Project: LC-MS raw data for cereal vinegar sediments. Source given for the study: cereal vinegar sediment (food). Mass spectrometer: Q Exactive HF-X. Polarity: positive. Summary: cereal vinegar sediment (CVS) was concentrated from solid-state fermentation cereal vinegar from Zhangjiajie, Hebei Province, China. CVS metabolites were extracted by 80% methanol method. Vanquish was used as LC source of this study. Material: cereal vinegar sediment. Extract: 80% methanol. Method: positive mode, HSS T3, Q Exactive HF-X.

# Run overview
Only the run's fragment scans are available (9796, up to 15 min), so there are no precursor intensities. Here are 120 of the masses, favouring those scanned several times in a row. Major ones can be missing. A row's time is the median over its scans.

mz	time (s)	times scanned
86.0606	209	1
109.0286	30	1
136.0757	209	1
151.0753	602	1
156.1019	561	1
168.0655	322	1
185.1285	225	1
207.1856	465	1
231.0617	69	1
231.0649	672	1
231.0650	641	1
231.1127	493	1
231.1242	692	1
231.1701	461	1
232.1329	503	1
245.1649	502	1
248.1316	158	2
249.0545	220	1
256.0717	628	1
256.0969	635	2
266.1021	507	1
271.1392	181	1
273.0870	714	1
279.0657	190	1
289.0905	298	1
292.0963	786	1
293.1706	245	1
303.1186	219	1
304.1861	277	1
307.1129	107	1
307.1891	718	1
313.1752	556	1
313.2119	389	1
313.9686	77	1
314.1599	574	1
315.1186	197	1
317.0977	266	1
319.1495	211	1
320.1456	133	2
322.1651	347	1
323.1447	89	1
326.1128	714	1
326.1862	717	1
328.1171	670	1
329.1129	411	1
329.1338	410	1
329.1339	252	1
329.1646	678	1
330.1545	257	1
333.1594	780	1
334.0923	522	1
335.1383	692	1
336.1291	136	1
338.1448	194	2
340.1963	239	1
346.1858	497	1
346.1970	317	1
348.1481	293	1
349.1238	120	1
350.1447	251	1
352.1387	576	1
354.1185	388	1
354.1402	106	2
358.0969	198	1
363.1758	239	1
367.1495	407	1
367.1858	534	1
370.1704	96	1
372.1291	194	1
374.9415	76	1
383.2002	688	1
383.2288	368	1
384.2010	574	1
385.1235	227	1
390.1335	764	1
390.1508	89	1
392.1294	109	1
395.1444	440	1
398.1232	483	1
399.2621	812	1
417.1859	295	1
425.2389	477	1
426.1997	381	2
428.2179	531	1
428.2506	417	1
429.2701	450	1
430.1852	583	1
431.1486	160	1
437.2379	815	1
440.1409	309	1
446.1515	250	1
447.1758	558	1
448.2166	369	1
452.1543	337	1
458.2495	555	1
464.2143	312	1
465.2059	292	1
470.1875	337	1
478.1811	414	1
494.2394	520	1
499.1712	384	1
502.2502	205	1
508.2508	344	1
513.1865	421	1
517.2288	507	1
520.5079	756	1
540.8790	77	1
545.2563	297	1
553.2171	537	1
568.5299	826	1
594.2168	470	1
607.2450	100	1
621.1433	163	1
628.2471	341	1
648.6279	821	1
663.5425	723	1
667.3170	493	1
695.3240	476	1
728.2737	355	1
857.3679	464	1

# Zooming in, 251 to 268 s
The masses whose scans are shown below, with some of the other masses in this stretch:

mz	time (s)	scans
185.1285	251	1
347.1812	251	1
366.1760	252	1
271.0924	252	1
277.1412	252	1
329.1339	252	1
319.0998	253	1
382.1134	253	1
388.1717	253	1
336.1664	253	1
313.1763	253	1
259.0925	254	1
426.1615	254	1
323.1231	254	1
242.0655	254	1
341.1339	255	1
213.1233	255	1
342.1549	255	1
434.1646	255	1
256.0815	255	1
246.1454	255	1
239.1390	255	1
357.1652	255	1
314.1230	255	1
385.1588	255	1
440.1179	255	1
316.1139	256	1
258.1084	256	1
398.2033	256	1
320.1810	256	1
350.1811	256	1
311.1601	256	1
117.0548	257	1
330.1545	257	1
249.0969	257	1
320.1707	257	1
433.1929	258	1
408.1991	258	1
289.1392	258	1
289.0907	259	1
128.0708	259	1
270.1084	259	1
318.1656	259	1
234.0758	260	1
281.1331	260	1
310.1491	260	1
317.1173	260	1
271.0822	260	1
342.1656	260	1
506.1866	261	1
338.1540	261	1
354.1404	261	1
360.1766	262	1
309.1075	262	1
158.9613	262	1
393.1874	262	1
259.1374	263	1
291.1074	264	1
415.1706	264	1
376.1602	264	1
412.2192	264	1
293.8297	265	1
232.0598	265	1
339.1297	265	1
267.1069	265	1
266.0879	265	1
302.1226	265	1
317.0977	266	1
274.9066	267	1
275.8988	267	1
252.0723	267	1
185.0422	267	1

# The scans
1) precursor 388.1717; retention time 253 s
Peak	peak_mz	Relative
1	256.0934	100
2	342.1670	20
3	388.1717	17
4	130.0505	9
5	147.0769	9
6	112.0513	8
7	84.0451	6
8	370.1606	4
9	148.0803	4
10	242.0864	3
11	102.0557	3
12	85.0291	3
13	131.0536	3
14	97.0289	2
Neutral losses: CH2O2 to 342.1670. Formula candidates: C16H26N3O8+, score 0.79. If right, neutral C16H25N3O8, [M+H]+. Assuming C16H26N3O8+: assigned ions: 342.1670 C15H24N3O6+, 256.0934 C10H14N3O5+, 147.0769 C5H11N2O3+, 130.0505 C5H8NO3+, 112.0513 C4H6N3O+, 84.0451 C4H6NO+. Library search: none.

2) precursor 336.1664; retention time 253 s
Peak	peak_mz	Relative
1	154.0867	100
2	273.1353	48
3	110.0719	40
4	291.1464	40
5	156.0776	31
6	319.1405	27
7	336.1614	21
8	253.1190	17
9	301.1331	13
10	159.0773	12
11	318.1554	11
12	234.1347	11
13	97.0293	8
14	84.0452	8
The ion is C15H22N5O4+.
Fragment ions:
84.0452 C4H6NO+
97.0293 C5H5O2+
110.0719 C5H8N3+
154.0867 C8H12NO2+
156.0776 C6H10N3O2+
159.0773 C6H11N2O3+
253.1190 C12H17N2O4+ loss of C3H5N3
273.1353 C14H17N4O2+ loss of CH5NO2
291.1464 C14H19N4O3+ loss of CH3NO
319.1405 C15H19N4O4+ loss of NH3

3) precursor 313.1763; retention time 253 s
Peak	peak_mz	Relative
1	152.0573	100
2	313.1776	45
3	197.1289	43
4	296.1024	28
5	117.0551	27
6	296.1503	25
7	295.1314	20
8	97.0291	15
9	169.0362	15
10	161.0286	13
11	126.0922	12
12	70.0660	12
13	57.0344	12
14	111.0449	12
Neutral losses: NH3 to 296.1503. Low-mass fragments fit 126.0922 C7H12NO+, 117.0551 C5H9O3+, 111.0449 C6H7O2+, 97.0291 C5H5O2+, 70.0660 C4H8N+. No confident formula. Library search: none.

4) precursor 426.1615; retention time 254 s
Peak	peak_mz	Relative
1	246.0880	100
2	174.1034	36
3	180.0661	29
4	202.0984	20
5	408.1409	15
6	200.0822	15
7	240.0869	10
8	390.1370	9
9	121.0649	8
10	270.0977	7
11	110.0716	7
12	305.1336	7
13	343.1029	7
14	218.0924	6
Low-mass fragments fit 174.1034 C10H12N3+, 110.0716 C5H8N3+. Formula candidates: C17H24N5O8+, score 0.16. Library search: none.

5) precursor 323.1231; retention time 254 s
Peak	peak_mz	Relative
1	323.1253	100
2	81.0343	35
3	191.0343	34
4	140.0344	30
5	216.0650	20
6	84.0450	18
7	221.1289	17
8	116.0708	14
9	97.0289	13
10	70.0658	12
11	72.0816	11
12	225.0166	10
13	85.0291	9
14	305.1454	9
Tentative composition C15H19N2O6+. This spectrum alone may not be enough to confirm it.
Fragment ions:
70.0658 C4H8N+
72.0816 C4H10N+
81.0343 C5H5O+
84.0450 C4H6NO+
85.0291 C4H5O2+
97.0289 C5H5O2+
116.0708 C5H10NO2+
140.0344 C6H6NO3+
191.0343 C10H7O4+
221.1289 C12H17N2O2+
323.1253 precursor

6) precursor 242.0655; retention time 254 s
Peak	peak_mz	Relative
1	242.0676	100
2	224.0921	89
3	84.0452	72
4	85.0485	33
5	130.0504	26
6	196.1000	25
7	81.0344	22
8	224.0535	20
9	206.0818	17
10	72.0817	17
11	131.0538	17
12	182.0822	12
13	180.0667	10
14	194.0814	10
Tentative composition C10H12NO6+. This ion alone may not settle the call.

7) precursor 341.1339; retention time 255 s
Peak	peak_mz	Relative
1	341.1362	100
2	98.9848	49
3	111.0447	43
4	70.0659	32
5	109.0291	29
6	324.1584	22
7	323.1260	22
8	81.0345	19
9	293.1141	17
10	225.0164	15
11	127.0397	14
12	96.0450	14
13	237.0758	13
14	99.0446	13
Tentative composition C15H21N2O7+. This spectrum alone may not be enough to confirm it.
Fragment ions:
70.0659 C4H8N+
81.0345 C5H5O+
96.0450 C5H6NO+
99.0446 C5H7O2+
109.0291 C6H5O2+
111.0447 C6H7O2+
127.0397 C6H7O3+
293.1141 C14H17N2O5+ loss of CH4O2
323.1260 C15H19N2O6+ loss of H2O
341.1362 precursor

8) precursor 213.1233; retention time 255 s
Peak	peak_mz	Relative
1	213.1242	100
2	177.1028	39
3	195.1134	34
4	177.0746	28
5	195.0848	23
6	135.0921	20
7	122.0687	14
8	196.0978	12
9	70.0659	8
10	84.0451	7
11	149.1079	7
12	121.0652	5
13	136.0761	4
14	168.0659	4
Likely formula C10H16N2O3 ([M+H]+, ion C10H17N2O3+).
Fragment ions:
70.0659 C4H8N+
84.0451 C4H6NO+
121.0652 C8H9O+ loss of C2H8N2O2
135.0921 C8H11N2+ loss of C2H6O3
136.0761 C8H10NO+ loss of C2H7NO2
149.1079 C9H13N2+ loss of CH2O2 + H2O
168.0659 C8H10NO3+ loss of C2H7N
177.1028 C10H13N2O+ loss of 2 H2O
195.1134 C10H15N2O2+ loss of H2O
196.0978 C10H14NO3+ loss of NH3
213.1242 precursor

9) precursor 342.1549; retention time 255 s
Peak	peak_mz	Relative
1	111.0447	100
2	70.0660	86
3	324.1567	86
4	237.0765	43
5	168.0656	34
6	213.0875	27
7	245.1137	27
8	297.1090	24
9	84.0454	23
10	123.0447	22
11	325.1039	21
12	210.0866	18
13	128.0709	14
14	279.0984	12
Low-mass fragments fit 128.0709 C6H10NO2+, 123.0447 C7H7O2+, 111.0447 C6H7O2+, 70.0660 C4H8N+. Commonly read as 70.0660 (proline immonium), though other structures fit. No confident formula. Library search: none.

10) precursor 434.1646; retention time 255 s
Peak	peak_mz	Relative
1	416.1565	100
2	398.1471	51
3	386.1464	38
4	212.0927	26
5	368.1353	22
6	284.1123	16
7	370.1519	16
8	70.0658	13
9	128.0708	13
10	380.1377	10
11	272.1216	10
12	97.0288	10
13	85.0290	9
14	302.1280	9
Neutral losses: H2O to 416.1565. Low-mass fragments fit 97.0288 C5H5O2+, 85.0290 C4H5O2+, 70.0658 C4H8N+. No confident formula. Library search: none.

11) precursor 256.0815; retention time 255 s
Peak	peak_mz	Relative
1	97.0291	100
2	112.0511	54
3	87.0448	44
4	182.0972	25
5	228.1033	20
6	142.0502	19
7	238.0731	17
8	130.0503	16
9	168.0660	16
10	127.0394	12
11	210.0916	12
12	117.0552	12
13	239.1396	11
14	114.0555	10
Neutral losses: H2O to 238.0731, C5H7NO3 to 127.0394. Low-mass fragments fit 168.0660 C8H10NO3+, 142.0502 C6H8NO3+, 130.0503 C5H8NO3+, 127.0394 C6H7O3+, 117.0552 C5H9O3+, 114.0555 C5H8NO2+, 112.0511 C4H6N3O+, 97.0291 C5H5O2+, 87.0448 C4H7O2+. No confident formula. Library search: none.

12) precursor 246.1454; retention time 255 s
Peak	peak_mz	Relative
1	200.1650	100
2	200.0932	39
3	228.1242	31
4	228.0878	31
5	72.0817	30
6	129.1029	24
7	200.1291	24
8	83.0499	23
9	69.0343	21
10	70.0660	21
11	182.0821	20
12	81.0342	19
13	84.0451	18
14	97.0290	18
Low-mass fragments fit 129.1029 C6H13N2O+, 97.0290 C5H5O2+, 84.0451 C4H6NO+, 83.0499 C5H7O+, 81.0342 C5H5O+, 72.0817 C4H10N+, 70.0660 C4H8N+, 69.0343 C4H5O+. Commonly read as 84.0451 (glutamate or glutamine fragment), 70.0660 (proline immonium), though other structures fit. No confident formula. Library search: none.

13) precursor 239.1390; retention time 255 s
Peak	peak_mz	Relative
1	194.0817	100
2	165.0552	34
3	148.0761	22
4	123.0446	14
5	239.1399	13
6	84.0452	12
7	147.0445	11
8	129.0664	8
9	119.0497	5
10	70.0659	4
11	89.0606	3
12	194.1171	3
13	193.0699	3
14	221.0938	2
Tentatively NCCCNC(Cc1ccc(O)cc1)C(=O)O or a related isomer (C12H18N2O3, [M+H]+). Likely class: Carboxylic acids and derivatives.
Structure candidates for C12H18N2O3 [M+H]+, most likely first:
0.49 NCCCNC(Cc1ccc(O)cc1)C(=O)O
0.51 something else
Fragment ions:
70.0659 C4H8N+
84.0452 C4H6NO+
119.0497 C8H7O+
123.0446 C7H7O2+
129.0664 C5H9N2O2+
147.0445 C9H7O2+
148.0761 C9H10NO+ loss of C3H9NO2
165.0552 C9H9O3+ loss of C3H10N2
194.0817 C10H12NO3+ loss of C2H7N
239.1399 precursor

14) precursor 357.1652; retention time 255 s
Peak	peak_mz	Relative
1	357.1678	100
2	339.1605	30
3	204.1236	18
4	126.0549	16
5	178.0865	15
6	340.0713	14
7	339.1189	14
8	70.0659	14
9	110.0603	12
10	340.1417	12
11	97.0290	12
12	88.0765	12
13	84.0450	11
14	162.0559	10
Tentative composition C16H25N2O7+.
Fragment ions:
70.0659 C4H8N+
84.0450 C4H6NO+
88.0765 C4H10NO+
97.0290 C5H5O2+
110.0603 C6H8NO+
126.0549 C6H8NO2+
162.0559 C9H8NO2+
178.0865 C10H12NO2+
204.1236 C9H18NO4+
340.1417 C16H22NO7+ loss of NH3
357.1678 precursor

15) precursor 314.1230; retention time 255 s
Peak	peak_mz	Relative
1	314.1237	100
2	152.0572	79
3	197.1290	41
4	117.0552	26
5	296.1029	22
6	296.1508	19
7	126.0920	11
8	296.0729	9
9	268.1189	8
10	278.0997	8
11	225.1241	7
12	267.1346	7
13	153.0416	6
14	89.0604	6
Tentative composition C14H20NO7+. This ion alone may not settle the call. Some main peaks are unassigned, so the spectrum may be mixed.

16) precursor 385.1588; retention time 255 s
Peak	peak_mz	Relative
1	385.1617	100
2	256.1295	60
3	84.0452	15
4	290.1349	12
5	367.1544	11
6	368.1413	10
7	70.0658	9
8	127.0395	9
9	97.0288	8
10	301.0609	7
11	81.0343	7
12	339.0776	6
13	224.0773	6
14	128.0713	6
Low-mass fragments fit 128.0713 C6H10NO2+, 127.0395 C6H7O3+, 97.0288 C5H5O2+, 84.0452 C4H6NO+, 81.0343 C5H5O+, 70.0658 C4H8N+. Commonly read as 84.0452 (glutamate or glutamine fragment), 70.0658 (proline immonium), though other structures fit. No confident formula. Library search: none.

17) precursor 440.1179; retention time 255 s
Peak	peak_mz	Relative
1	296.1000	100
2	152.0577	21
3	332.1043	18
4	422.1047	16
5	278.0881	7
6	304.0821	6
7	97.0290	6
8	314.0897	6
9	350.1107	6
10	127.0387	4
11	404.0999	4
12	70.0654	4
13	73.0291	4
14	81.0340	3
Low-mass fragments fit 97.0290 C5H5O2+. No confident formula. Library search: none.

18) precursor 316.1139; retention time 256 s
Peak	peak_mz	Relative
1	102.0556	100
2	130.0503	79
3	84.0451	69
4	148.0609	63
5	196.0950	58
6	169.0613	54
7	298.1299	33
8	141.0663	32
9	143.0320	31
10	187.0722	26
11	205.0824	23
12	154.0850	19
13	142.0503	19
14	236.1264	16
Likely formula C12H17N3O7 ([M+H]+, ion C12H18N3O7+).
Fragment ions:
84.0451 C4H6NO+
102.0556 C4H8NO2+
130.0503 C5H8NO3+
141.0663 C6H9N2O2+
142.0503 C6H8NO3+
148.0609 C5H10NO4+
169.0613 C7H9N2O3+
187.0722 C7H11N2O4+
205.0824 C7H13N2O5+

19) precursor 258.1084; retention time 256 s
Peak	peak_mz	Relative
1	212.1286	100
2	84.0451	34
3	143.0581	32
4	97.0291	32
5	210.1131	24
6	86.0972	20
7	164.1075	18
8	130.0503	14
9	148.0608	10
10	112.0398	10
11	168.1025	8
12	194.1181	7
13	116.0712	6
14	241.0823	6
Tentative composition C10H16N3O5+.

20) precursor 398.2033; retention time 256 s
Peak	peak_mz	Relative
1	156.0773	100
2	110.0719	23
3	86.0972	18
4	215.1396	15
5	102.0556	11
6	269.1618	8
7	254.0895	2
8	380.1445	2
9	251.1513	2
Tentatively CC(C)CC(NC(=O)C(N)CCC(=O)O)C(=O)NC(Cc1cnc[nH]1)C(=O)O or a related isomer (C17H27N5O6, [M+H]+).
Fragment ions:
86.0972 C5H12N+
102.0556 C4H8NO2+
110.0719 C5H8N3+
156.0773 C6H10N3O2+
215.1396 C10H19N2O3+
269.1618 C12H21N4O3+

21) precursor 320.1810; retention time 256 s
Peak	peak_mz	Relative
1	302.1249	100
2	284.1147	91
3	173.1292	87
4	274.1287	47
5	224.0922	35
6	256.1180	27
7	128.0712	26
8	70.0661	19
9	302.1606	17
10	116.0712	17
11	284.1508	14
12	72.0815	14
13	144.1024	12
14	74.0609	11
Low-mass fragments fit 173.1292 C8H17N2O2+, 144.1024 C7H14NO2+, 128.0712 C6H10NO2+, 116.0712 C5H10NO2+, 74.0609 C3H8NO+, 72.0815 C4H10N+, 70.0661 C4H8N+. Commonly read as 70.0661 (proline immonium), though other structures fit. No confident formula. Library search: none.

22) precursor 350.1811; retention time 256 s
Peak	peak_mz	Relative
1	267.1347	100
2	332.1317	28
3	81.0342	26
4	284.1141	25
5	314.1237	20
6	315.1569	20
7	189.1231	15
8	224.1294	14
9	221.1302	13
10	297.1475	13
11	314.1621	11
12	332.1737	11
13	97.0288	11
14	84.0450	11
Neutral losses: 2 H2O to 314.1621. Low-mass fragments fit 97.0288 C5H5O2+, 84.0450 C4H6NO+, 81.0342 C5H5O+. No confident formula. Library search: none.

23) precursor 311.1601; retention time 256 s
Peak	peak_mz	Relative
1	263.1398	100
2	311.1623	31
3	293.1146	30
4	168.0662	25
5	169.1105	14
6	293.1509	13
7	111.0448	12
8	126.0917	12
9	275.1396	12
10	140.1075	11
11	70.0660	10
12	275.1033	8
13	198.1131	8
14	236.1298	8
Tentative composition C15H23N2O5+. This ion alone may not settle the call.
Fragment ions:
70.0660 C4H8N+
111.0448 C6H7O2+
126.0917 C7H12NO+
140.1075 C8H14NO+
168.0662 C8H10NO3+
198.1131 C10H16NO3+
236.1298 C13H18NO3+ loss of C2H5NO2
263.1398 C14H19N2O3+ loss of CH4O2
275.1396 C15H19N2O3+ loss of 2 H2O
293.1509 C15H21N2O4+ loss of H2O
311.1623 precursor

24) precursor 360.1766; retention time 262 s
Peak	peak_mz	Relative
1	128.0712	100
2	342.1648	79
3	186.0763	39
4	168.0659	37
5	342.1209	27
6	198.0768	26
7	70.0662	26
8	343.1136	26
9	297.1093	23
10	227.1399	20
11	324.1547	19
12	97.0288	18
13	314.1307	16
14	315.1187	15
The ion is C15H26N3O7+. This ion alone may not settle the call.
Fragment ions:
70.0662 C4H8N+
97.0288 C5H5O2+
128.0712 C6H10NO2+
168.0659 C8H10NO3+
186.0763 C8H12NO4+
198.0768 C9H12NO4+
227.1399 C11H19N2O3+
297.1093 C13H17N2O6+

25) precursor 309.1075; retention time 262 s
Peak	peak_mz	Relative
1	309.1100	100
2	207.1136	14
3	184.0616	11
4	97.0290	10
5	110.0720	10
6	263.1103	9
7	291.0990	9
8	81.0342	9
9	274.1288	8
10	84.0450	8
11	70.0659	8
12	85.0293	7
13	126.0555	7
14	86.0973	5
Tentative composition C14H17N2O6+.
Fragment ions:
70.0659 C4H8N+
81.0342 C5H5O+
84.0450 C4H6NO+
85.0293 C4H5O2+
86.0973 C5H12N+
97.0290 C5H5O2+
126.0555 C6H8NO2+
184.0616 C8H10NO4+
207.1136 C11H15N2O2+
291.0990 C14H15N2O5+ loss of H2O
309.1100 precursor

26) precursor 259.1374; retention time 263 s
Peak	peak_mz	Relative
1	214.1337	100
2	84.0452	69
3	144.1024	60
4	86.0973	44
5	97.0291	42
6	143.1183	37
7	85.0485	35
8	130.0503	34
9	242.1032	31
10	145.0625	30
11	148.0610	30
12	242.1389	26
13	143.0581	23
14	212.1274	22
Tentative composition C12H20NO5+. What was isolated is the M+1 isotope of that ion.

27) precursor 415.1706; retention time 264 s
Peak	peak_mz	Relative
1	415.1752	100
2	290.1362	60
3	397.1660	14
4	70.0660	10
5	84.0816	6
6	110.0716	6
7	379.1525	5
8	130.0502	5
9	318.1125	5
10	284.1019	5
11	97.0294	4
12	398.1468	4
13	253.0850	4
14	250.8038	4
Low-mass fragments fit 130.0502 C5H8NO3+, 110.0716 C5H8N3+, 97.0294 C5H5O2+, 84.0816 C5H10N+, 70.0660 C4H8N+. Commonly read as 70.0660 (proline immonium), though other structures fit. No confident formula. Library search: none.

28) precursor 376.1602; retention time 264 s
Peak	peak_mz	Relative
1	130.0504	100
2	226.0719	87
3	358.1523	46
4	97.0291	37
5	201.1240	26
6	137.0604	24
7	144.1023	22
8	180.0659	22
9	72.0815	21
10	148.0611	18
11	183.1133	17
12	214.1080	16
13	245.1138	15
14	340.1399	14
Neutral losses: H2O to 358.1523, 2 H2O to 340.1399, C6H10O5 to 214.1080. Low-mass fragments fit 148.0611 C5H10NO4+, 144.1023 C7H14NO2+, 130.0504 C5H8NO3+, 97.0291 C5H5O2+, 72.0815 C4H10N+. No confident formula. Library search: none.

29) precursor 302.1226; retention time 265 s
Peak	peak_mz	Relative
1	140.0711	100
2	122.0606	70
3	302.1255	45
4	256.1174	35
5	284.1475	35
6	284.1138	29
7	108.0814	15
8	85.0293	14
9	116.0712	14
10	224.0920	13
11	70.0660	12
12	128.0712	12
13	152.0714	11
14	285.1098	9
Likely formula C13H19NO7 ([M+H]+, ion C13H20NO7+).
Fragment ions:
70.0660 C4H8N+
85.0293 C4H5O2+
108.0814 C7H10N+
116.0712 C5H10NO2+
122.0606 C7H8NO+
128.0712 C6H10NO2+
140.0711 C7H10NO2+
152.0714 C8H10NO2+
224.0920 C11H14NO4+ loss of C2H6O3
284.1138 C13H18NO6+ loss of H2O
302.1255 precursor

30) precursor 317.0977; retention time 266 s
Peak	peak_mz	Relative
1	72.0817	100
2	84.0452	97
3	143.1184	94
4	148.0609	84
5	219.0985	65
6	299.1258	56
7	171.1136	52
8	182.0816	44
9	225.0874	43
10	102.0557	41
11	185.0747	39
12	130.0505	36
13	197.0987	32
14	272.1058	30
Ion C12H17N2O8+; neutral C12H16N2O8, RDBE 6; structure open.
Fragment ions:
72.0817 C4H10N+
84.0452 C4H6NO+
102.0557 C4H8NO2+
130.0505 C5H8NO3+
148.0609 C5H10NO4+
171.1136 C8H15N2O2+
182.0816 C9H12NO3+
219.0985 C8H15N2O5+ loss of C4H2O3
225.0874 C10H13N2O4+ loss of C2H4O4

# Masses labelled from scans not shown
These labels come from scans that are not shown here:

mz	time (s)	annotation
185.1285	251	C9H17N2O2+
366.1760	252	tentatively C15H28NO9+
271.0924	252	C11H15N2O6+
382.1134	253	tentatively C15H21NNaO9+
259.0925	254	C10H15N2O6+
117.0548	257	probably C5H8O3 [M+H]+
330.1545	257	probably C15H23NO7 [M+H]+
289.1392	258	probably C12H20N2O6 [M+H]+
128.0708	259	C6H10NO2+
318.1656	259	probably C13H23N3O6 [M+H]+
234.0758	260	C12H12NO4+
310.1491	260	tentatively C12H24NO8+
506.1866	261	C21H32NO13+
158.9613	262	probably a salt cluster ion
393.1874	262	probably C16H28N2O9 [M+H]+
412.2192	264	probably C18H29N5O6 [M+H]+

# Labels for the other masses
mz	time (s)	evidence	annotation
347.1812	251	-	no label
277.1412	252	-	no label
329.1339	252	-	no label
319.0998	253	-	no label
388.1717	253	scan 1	no label
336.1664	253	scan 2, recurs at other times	C15H22N5O4+ (perhaps background, or a peak's tail)
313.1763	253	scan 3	no label
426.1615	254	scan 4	no label
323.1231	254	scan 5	tentatively C15H19N2O6+
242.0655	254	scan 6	tentatively C10H12NO6+
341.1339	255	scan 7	tentatively C15H21N2O7+
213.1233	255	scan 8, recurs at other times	probably C10H16N2O3 [M+H]+ (perhaps background, or a peak's tail)
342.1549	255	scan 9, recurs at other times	no label (perhaps background, or a peak's tail)
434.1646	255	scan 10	no label
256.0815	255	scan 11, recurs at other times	no label (perhaps background, or a peak's tail)
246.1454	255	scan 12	no label
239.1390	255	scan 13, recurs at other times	tentatively NCCCNC(Cc1ccc(O)cc1)C(=O)O or an isomer, C12H18N2O3 [M+H]+ (perhaps background, or a peak's tail)
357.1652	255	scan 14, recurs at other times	tentatively C16H25N2O7+ (perhaps background, or a peak's tail)
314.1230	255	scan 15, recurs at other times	tentatively C14H20NO7+ (the spectrum may be mixed) (perhaps background, or a peak's tail)
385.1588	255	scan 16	no label
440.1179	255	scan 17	no label
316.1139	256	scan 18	probably C12H17N3O7 [M+H]+
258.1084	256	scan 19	tentatively C10H16N3O5+
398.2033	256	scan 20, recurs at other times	tentatively CC(C)CC(NC(=O)C(N)CCC(=O)O)C(=O)NC(Cc1cnc[nH]1)C(=O)O or an isomer, C17H27N5O6 [M+H]+ (perhaps background, or a peak's tail)
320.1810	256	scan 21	no label
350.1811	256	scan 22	no label
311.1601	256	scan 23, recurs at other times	tentatively C15H23N2O5+ (perhaps background, or a peak's tail)
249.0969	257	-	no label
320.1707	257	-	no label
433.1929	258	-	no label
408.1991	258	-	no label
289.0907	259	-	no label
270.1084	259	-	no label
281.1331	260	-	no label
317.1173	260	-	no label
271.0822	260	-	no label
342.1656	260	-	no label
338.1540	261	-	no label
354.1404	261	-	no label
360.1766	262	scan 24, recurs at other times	probably C15H26N3O7+ (perhaps background, or a peak's tail)
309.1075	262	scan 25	tentatively C14H17N2O6+
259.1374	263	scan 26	perhaps an isotope peak of C12H20NO5+
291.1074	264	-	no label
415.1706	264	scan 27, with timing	probably [M+Na]+ of the molecule that gives 393.1874 (C16H28N2O9)
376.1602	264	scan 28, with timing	probably [M+H-NH3]+ of the molecule that gives 393.1874 (C16H28N2O9)
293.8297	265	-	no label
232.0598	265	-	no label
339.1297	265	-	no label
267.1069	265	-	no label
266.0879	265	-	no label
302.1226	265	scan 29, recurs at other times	probably C13H19NO7 [M+H]+ (perhaps background, or a peak's tail)
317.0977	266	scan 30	C12H17N2O8+
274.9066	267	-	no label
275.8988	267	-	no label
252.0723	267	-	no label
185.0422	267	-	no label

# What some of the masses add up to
- At 262 s, 3 masses probably come from one molecule, C16H28N2O9: 393.1874 [M+H]+, 415.1706 [M+Na]+ and 376.1602 [M+H-NH3]+.